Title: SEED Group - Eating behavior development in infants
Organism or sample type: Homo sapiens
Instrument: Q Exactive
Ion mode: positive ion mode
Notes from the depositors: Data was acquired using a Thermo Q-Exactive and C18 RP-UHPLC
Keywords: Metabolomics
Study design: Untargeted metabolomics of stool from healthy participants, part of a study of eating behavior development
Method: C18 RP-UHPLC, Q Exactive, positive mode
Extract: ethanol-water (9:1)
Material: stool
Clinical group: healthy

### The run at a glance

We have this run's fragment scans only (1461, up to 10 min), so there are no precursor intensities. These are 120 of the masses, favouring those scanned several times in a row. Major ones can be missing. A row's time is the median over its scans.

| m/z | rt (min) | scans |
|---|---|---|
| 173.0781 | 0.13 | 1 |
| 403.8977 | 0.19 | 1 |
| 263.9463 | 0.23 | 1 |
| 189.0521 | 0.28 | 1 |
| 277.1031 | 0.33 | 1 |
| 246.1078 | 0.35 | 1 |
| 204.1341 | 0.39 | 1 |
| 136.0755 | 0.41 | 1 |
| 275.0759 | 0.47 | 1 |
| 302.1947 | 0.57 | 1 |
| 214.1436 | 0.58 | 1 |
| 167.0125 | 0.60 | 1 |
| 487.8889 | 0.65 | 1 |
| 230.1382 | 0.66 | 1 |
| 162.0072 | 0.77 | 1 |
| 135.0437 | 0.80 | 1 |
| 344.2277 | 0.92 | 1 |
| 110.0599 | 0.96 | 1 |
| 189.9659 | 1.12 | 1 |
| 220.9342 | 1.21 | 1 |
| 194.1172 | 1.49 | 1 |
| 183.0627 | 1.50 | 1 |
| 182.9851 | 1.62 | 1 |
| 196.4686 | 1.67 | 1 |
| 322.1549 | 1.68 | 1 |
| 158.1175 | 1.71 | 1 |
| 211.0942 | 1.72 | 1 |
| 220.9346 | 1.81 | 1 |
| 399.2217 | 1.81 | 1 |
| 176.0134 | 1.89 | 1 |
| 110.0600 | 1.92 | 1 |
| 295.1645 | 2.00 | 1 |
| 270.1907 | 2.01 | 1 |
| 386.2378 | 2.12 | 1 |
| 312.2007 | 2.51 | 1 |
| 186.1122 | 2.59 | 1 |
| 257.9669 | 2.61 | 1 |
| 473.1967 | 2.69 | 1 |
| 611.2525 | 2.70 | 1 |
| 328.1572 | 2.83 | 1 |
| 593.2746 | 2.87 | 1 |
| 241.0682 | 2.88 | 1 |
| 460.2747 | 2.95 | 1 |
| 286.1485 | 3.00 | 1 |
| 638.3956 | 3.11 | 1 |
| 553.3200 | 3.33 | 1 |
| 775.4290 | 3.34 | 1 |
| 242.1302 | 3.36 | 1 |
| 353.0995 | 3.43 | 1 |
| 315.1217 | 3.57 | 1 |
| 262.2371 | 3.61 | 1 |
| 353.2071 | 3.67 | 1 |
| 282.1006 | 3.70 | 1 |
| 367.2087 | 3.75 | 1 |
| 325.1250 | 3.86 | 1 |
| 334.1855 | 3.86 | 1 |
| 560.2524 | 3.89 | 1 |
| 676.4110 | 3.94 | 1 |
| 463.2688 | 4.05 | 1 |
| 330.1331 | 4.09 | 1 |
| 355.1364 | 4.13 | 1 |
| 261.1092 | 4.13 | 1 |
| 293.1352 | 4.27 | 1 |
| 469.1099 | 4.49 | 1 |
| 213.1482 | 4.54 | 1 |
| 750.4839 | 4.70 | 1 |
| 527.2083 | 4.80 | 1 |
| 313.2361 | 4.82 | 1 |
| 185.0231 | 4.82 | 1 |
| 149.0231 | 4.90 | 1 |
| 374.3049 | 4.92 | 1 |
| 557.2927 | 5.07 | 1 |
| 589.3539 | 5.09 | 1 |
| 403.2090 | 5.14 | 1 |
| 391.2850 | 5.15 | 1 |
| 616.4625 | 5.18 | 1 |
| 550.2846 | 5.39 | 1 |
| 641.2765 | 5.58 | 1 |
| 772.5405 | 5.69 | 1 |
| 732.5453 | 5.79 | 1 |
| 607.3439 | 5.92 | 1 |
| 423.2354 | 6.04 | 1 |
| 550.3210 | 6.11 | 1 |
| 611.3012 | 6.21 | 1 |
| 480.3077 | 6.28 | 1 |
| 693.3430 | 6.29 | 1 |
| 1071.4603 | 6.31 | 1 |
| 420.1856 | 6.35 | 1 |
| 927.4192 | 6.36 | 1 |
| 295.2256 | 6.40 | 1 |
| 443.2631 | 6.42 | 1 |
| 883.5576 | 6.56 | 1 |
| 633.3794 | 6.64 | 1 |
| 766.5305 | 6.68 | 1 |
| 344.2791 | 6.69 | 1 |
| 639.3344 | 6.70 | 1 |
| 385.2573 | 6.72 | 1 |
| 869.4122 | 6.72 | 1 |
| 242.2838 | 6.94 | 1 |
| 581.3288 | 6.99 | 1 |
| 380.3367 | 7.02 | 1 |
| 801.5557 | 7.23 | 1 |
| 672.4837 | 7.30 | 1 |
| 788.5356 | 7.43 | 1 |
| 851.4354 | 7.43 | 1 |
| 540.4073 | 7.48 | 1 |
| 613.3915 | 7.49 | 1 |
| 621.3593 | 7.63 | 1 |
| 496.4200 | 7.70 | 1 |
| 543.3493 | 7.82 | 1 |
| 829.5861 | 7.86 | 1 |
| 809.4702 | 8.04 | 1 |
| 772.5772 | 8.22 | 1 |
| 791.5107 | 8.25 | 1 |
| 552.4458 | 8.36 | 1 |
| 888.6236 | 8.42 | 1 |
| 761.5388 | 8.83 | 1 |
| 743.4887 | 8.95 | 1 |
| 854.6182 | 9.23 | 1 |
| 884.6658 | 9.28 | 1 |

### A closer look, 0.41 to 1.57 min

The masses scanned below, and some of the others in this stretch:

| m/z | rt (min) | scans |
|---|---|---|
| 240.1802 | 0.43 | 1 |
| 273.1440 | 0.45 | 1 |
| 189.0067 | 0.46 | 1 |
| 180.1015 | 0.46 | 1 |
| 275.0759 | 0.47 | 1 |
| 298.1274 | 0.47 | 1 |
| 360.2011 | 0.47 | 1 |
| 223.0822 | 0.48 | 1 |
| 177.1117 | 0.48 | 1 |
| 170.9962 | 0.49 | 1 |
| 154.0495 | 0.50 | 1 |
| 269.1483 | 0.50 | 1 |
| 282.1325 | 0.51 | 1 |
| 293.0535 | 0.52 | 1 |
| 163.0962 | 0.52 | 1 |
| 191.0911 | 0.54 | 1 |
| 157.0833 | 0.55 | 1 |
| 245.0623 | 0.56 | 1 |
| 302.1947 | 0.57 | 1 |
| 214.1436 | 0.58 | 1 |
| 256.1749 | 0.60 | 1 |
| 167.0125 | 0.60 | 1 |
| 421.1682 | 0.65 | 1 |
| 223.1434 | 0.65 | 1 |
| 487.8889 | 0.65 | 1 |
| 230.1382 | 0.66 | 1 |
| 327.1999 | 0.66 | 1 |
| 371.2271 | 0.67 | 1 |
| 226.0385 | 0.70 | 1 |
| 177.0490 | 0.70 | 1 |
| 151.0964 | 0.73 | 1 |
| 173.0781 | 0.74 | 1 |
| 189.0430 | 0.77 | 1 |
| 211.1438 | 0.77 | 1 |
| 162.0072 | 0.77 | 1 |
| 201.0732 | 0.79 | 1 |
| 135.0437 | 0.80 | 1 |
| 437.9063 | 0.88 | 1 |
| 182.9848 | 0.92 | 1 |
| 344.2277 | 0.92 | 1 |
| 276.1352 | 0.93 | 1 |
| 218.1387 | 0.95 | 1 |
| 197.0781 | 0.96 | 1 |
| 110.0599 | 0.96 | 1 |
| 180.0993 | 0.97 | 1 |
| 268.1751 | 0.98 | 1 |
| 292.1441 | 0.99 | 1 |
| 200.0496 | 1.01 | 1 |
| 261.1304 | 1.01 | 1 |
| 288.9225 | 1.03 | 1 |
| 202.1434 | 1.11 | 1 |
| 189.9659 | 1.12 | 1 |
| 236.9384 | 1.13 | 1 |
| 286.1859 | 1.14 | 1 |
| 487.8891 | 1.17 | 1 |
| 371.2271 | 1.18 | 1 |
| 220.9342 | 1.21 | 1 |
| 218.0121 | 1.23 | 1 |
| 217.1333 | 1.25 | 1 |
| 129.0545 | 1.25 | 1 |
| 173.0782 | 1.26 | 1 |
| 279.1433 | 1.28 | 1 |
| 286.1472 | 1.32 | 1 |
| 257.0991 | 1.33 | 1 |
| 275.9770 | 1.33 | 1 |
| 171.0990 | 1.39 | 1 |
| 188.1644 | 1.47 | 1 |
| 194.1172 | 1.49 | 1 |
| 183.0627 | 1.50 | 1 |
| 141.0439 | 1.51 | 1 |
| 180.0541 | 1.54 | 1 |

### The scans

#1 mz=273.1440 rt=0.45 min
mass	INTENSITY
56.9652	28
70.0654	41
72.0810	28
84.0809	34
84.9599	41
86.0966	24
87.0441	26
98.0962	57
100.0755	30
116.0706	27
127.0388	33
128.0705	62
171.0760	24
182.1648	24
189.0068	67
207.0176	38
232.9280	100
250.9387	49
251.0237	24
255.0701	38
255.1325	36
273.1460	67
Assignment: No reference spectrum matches. No confident formula. Mass differences fit H2O to 255.1325, C8H13NO5 to 70.0654. Fragments with one fitting formula: 171.0760 C7H11N2O3+, 128.0705 C6H10NO2+, 127.0388 C6H7O3+, 116.0706 C5H10NO2+, 100.0755 C5H10NO+, 98.0962 C6H12N+, 87.0441 C4H7O2+, 86.0966 C5H12N+, 84.0809 C5H10N+, 72.0810 C4H10N+, 70.0654 C4H8N+. Possible markers: 86.0966 (leucine or isoleucine immonium), 84.0809 (lysine or pipecolate immonium), 70.0654 (proline immonium).

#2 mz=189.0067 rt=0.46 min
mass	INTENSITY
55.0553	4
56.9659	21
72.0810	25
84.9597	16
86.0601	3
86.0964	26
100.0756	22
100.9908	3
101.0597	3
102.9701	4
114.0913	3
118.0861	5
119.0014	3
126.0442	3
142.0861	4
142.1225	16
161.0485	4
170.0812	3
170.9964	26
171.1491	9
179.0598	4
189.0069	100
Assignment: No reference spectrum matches. No confident formula. Mass differences fit H2O to 170.9964, C5H8O4 to 56.9659.

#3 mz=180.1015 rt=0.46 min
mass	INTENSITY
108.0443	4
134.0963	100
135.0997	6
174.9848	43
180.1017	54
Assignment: [M+H]+ of C10H13NO2; best candidate, uncertain: N-Methylphenylalanine, CNC(Cc1ccccc1)C(=O)O. (p = 0.56).
Chance of each structure for C10H13NO2 [M+H]+:
- N-Methylphenylalanine, CNC(Cc1ccccc1)C(=O)O 56%
- not listed 44%
Assigned peaks:
- 180.1017 = precursor
- 134.0963 = C9H12N+ loss of CH2O2
- 108.0443 = C6H6NO+ loss of C4H8O

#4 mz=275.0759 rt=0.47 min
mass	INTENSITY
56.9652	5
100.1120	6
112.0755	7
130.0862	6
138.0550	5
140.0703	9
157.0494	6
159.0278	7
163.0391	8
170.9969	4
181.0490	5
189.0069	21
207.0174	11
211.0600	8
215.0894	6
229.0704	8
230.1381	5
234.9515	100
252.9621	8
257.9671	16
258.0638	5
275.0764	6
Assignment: Composition C10H12N4NaO4+; not identified further. This scan alone may not settle the call. Some main peaks are unassigned, so the spectrum may be mixed.

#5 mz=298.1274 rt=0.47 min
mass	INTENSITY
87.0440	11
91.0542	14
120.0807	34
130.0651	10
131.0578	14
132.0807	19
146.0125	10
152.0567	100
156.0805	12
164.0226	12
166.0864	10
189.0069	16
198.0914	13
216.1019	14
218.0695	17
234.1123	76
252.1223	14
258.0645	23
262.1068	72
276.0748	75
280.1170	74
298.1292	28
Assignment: C14H20NO6+; most likely C14H19NO6 as [M+H]+. No structure assigned. (p = 0.90). Likely class: Carboxylic acids and derivatives.
Chance of each structure for C14H19NO6 [M+H]+:
- O=C(O)C(Cc1ccccc1)NCC1(O)OCC(O)C1O 24%
- O=C(O)C(Cc1ccccc1)NCC(=O)C(O)C(O)CO 19%
- not listed 57%
Assigned peaks:
- 298.1292 = precursor
- 280.1170 = C14H18NO5+ loss of H2O
- 262.1068 = C14H16NO4+ loss of 2 H2O
- 252.1223 = C13H18NO4+ loss of CH2O2
- 234.1123 = C13H16NO3+ loss of CH2O2 + H2O
- 216.1019 = C13H14NO2+
- 198.0914 = C13H12NO+
- 166.0864 = C9H12NO2+
- 156.0805 = C11H10N+
- 132.0807 = C9H10N+
- 130.0651 = C9H8N+
- 120.0807 = C8H10N+
- 91.0542 = C7H7+
- 87.0440 = C4H7O2+

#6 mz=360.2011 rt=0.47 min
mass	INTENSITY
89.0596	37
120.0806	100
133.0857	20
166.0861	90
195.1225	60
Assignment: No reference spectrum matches. Formula candidates: C17H30NO7+, score 0.89. If C17H30NO7+: assigned product ions: 195.1225 C8H19O5+, 166.0861 C9H12NO2+, 89.0596 C4H9O2+.

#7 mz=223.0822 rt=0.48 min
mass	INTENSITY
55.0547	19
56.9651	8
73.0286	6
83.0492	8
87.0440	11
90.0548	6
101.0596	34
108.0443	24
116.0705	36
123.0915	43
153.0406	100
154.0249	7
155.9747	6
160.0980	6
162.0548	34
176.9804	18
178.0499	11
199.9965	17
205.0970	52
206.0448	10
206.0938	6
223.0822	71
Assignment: C9H11N4O3+; most likely C9H10N4O3 as [M+H]+. No structure assigned. (p = 0.84).
Assigned peaks:
- 223.0822 = precursor
- 154.0249 = C5H4N3O3+ loss of C4H7N
- 153.0406 = C5H5N4O2+ loss of C4H6O
- 123.0915 = C7H11N2+ loss of C2N2O3
- 108.0443 = C6H6NO+
- 101.0596 = C5H9O2+
- 90.0548 = C3H8NO2+
- 87.0440 = C4H7O2+
- 83.0492 = C5H7O+
- 73.0286 = C3H5O2+
- 55.0547 = C4H7+

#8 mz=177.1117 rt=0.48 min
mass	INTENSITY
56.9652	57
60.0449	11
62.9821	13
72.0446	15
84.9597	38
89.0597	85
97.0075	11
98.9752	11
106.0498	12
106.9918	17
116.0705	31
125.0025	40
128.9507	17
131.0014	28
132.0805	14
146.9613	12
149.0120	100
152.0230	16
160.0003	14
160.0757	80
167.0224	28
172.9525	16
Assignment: Possibly a dimer of the ion at 89.0597. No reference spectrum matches. No confident formula. Fragments with one fitting formula: 132.0805 C9H10N+, 116.0705 C5H10NO2+, 106.0498 C3H8NO3+, 89.0597 C4H9O2+. Possible markers: 89.0597 (polyethylene glycol unit).

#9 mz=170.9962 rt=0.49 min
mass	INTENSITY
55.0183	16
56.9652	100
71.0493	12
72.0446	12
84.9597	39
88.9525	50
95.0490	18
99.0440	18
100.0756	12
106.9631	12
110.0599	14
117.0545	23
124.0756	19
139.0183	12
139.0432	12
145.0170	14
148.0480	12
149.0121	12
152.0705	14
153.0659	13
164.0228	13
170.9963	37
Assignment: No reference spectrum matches. No confident formula. Fragments with one fitting formula: 55.0183 C3H3O+.

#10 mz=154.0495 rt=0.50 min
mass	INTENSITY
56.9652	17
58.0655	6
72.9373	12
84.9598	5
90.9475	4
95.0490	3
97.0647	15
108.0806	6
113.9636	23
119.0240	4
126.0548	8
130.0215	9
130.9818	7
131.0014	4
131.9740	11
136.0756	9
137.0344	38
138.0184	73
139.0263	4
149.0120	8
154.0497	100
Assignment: Best ion formula, uncertain: C7H8NO3+.

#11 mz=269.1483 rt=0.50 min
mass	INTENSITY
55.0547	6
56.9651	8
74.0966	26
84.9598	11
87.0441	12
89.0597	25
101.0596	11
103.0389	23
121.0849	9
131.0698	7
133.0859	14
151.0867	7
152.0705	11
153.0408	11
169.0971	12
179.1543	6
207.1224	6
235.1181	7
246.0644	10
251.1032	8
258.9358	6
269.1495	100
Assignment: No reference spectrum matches. Formula candidates: C13H21N2O4+, score 0.45. Fragments with one fitting formula: 169.0971 C8H13N2O2+, 152.0705 C8H10NO2+, 151.0867 C8H11N2O+, 103.0389 C4H7O3+, 101.0596 C5H9O2+, 89.0597 C4H9O2+, 87.0441 C4H7O2+, 74.0966 C4H12N+, 55.0547 C4H7+. Possible markers: 89.0597 (polyethylene glycol unit).

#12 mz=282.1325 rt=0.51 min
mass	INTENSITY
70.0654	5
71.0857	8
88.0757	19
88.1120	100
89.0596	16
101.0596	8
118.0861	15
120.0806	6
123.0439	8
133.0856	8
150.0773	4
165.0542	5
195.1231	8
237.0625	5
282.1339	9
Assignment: C14H20NO5+; most likely C14H19NO5 as [M+H]+. No structure assigned. (p = 0.70).
Assigned peaks:
- 282.1339 = precursor
- 165.0542 = C9H9O3+
- 123.0439 = C7H7O2+
- 120.0806 = C8H10N+
- 118.0861 = C5H12NO2+
- 101.0596 = C5H9O2+
- 89.0596 = C4H9O2+
- 88.1120 = C5H14N+
- 88.0757 = C4H10NO+
- 71.0857 = C5H11+
- 70.0654 = C4H8N+

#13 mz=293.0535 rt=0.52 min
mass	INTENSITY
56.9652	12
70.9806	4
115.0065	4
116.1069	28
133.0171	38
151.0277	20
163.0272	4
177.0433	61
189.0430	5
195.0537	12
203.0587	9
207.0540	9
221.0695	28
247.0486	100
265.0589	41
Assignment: Reads as calcium adduct ion (CaC9H17O8+). (p = 0.74)

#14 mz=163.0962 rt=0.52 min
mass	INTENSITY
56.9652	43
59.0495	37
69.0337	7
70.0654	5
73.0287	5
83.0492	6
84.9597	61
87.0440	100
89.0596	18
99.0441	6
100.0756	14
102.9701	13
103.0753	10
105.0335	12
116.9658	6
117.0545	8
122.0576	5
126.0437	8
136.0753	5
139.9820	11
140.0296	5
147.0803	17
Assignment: C7H15O4+; most likely C7H14O4 as [M+H]+. No structure assigned.

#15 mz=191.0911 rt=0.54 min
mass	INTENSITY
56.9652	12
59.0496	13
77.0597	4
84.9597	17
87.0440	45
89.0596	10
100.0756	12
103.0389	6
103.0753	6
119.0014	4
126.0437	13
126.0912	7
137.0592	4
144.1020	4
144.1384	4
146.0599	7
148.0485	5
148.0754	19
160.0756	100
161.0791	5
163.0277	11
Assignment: Best ion formula, uncertain: C8H15O5+. Some main peaks are unassigned, so the spectrum may be mixed.

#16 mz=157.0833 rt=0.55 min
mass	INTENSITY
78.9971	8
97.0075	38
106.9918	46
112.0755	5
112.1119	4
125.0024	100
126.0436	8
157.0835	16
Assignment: Best ion formula, uncertain: C6H14NaO3+. This scan alone may not settle the call. Some main peaks are unassigned, so the spectrum may be mixed.

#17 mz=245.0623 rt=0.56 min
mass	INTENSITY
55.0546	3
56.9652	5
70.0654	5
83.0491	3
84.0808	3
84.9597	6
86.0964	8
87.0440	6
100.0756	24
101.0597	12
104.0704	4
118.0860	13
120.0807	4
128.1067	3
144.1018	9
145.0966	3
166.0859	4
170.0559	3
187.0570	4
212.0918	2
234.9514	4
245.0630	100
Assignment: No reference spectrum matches. No confident formula. Fragments with one fitting formula: 101.0597 C5H9O2+, 87.0440 C4H7O2+, 83.0491 C5H7O+, 55.0546 C4H7+.

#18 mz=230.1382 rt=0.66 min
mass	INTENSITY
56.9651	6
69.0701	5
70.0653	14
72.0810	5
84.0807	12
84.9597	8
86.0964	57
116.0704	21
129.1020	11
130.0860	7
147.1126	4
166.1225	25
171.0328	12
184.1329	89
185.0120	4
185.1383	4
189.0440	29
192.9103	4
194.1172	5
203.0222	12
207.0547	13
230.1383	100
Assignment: C11H20NO4+; most likely C11H19NO4 as [M+H]+. No structure assigned. (p = 0.90).
Chance of each structure for C11H19NO4 [M+H]+:
- 1-(5-carboxypentyl)pyrrolidine-2-carboxylic acid, O=C(O)CCCCCN1CCCC1C(=O)O 48%
- CC(C)CC(C(=O)O)N1CCCC1C(=O)O 4%
- not listed 48%
Assigned peaks:
- 230.1383 = precursor
- 194.1172 = C11H16NO2+ loss of 2 H2O
- 184.1329 = C10H18NO2+ loss of CH2O2
- 166.1225 = C10H16NO+ loss of CH2O2 + H2O
- 130.0860 = C6H12NO2+
- 116.0704 = C5H10NO2+
- 86.0964 = C5H12N+
- 84.0807 = C5H10N+
- 72.0810 = C4H10N+
- 70.0653 = C4H8N+
- 69.0701 = C5H9+

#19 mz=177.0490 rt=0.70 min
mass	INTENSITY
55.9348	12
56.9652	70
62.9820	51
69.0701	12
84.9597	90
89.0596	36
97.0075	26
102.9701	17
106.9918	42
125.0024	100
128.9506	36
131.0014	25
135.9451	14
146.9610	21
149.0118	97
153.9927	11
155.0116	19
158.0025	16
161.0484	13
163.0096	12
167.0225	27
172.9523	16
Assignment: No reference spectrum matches. No confident formula.

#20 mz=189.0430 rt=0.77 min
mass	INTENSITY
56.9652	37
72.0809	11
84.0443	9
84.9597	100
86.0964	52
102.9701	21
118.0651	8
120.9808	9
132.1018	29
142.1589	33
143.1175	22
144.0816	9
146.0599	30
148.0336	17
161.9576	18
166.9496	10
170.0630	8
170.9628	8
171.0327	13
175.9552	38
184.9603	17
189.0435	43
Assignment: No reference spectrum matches. No confident formula. Mass differences fit H2O to 171.0327. Fragments with one fitting formula: 84.0443 C4H6NO+, 72.0809 C4H10N+.

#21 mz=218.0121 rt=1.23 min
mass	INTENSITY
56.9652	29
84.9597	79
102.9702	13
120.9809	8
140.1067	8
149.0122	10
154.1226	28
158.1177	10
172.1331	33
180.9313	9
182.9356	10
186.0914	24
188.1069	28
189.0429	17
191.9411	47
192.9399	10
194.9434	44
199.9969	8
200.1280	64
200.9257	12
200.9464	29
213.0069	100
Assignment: Likely metal adduct ion. This scan alone may not settle the call. (p = 0.79)

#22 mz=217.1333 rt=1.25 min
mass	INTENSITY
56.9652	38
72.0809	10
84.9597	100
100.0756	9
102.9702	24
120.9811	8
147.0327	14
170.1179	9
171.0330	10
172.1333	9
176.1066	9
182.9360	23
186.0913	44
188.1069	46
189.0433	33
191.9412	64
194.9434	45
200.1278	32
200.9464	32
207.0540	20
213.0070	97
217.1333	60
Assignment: Best ion formula, uncertain: C13H17N2O+.

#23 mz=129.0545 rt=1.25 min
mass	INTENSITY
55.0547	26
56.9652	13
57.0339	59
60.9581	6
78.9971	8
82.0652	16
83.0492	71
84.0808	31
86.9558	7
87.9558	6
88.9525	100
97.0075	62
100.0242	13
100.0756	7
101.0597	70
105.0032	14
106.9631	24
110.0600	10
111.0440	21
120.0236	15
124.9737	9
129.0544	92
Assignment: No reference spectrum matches. No confident formula. Mass differences fit H2O to 111.0440, CO to 101.0597, CH2O2 to 83.0492, C2H2O3 to 55.0547. Fragments with one fitting formula: 111.0440 C6H7O2+, 101.0597 C5H9O2+, 83.0492 C5H7O+, 57.0339 C3H5O+, 55.0547 C4H7+.

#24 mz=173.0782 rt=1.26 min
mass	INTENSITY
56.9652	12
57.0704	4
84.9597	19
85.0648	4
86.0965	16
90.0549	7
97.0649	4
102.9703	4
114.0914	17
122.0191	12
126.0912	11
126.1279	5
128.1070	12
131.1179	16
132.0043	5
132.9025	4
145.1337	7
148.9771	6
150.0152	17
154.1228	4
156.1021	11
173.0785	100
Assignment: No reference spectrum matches. No confident formula. Fragments with one fitting formula: 57.0704 C4H9+.

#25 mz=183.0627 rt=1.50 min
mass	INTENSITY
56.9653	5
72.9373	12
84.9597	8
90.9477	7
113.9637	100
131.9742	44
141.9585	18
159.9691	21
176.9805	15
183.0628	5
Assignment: Best ion formula, uncertain: C7H12NaO4+. Some main peaks are unassigned, so the spectrum may be mixed.

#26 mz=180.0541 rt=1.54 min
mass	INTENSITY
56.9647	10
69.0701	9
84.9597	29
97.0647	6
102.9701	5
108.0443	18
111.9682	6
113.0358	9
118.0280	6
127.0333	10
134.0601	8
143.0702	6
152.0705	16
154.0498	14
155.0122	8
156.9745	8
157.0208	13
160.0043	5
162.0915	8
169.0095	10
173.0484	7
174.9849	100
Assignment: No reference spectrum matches. No confident formula. Fragments with one fitting formula: 108.0443 C6H6NO+.

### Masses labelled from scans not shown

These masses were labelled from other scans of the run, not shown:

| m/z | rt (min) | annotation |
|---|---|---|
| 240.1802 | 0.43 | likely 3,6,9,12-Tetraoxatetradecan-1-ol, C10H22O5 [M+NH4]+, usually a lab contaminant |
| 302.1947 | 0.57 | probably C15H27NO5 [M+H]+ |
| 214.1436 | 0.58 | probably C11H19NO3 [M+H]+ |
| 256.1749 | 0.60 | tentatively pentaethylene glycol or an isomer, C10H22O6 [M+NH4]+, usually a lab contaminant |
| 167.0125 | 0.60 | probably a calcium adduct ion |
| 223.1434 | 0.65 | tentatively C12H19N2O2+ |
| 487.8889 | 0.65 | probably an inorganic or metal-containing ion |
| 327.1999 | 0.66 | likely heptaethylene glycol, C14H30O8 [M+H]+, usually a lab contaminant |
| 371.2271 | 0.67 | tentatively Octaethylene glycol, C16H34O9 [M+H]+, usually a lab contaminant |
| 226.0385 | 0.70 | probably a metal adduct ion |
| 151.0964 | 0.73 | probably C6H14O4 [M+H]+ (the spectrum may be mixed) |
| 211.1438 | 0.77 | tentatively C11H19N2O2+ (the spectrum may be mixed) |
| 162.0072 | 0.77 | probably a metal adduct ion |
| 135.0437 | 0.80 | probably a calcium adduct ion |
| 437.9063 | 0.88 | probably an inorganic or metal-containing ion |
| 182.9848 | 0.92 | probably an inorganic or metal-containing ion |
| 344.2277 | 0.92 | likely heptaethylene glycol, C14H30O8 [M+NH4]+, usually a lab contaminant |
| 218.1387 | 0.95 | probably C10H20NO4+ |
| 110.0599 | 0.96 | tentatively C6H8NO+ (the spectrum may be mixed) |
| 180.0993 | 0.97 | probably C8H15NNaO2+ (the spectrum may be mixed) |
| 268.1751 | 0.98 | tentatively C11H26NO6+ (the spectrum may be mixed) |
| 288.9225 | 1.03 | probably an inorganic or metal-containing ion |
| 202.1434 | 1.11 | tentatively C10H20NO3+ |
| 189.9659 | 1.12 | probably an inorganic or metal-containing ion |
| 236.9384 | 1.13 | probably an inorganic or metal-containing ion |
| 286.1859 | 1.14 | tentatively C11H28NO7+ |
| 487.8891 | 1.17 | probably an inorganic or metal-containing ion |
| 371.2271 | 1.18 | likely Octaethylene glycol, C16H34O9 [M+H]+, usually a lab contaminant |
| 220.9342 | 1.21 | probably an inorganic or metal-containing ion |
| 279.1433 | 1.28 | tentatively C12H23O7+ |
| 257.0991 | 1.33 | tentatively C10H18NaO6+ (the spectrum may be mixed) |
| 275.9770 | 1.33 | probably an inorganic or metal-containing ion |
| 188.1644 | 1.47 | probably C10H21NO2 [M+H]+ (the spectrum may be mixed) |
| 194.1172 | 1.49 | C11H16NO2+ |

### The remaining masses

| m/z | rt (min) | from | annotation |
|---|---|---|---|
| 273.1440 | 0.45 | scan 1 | not assigned |
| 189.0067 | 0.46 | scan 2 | not assigned |
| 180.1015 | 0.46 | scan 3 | tentatively N-Methylphenylalanine, C10H13NO2 [M+H]+ |
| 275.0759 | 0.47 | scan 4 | probably C10H12N4NaO4+ (the spectrum may be mixed) |
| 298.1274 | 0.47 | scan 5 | probably C14H19NO6 [M+H]+ |
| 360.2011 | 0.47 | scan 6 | not assigned |
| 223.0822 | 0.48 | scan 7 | probably C9H10N4O3 [M+H]+ |
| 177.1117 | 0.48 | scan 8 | not assigned |
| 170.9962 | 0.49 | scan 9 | not assigned |
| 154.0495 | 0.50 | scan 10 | tentatively C7H8NO3+ |
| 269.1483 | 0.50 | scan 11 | not assigned |
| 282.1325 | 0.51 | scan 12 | probably C14H19NO5 [M+H]+ |
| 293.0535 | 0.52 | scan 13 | probably a calcium adduct ion |
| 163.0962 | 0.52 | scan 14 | probably C7H14O4 [M+H]+ |
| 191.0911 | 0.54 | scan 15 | tentatively C8H15O5+ (the spectrum may be mixed) |
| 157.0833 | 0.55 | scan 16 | tentatively C6H14NaO3+ (the spectrum may be mixed) |
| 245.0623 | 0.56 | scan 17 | not assigned |
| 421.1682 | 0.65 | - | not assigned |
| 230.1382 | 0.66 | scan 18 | probably C11H19NO4 [M+H]+ |
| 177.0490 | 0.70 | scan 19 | not assigned |
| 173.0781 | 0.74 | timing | probably [M+Na]+ of the molecule that gives 151.0964 (C6H14O4) |
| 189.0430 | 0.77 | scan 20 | not assigned |
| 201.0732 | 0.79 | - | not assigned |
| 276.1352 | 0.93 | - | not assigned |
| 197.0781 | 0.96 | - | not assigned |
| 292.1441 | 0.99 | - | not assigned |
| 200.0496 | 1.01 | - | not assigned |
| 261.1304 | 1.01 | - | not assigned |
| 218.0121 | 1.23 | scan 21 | probably a metal adduct ion |
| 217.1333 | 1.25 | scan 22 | tentatively C13H17N2O+ |
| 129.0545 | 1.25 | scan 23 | not assigned |
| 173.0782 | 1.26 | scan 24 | not assigned |
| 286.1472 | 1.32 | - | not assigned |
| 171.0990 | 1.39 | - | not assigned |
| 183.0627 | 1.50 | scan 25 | tentatively C7H12NaO4+ (the spectrum may be mixed) |
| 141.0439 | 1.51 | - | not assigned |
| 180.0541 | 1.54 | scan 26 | not assigned |

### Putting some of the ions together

- At 0.73 min, 2 masses probably come from one molecule, C6H14O4: 151.0964 [M+H]+ and 173.0781 [M+Na]+.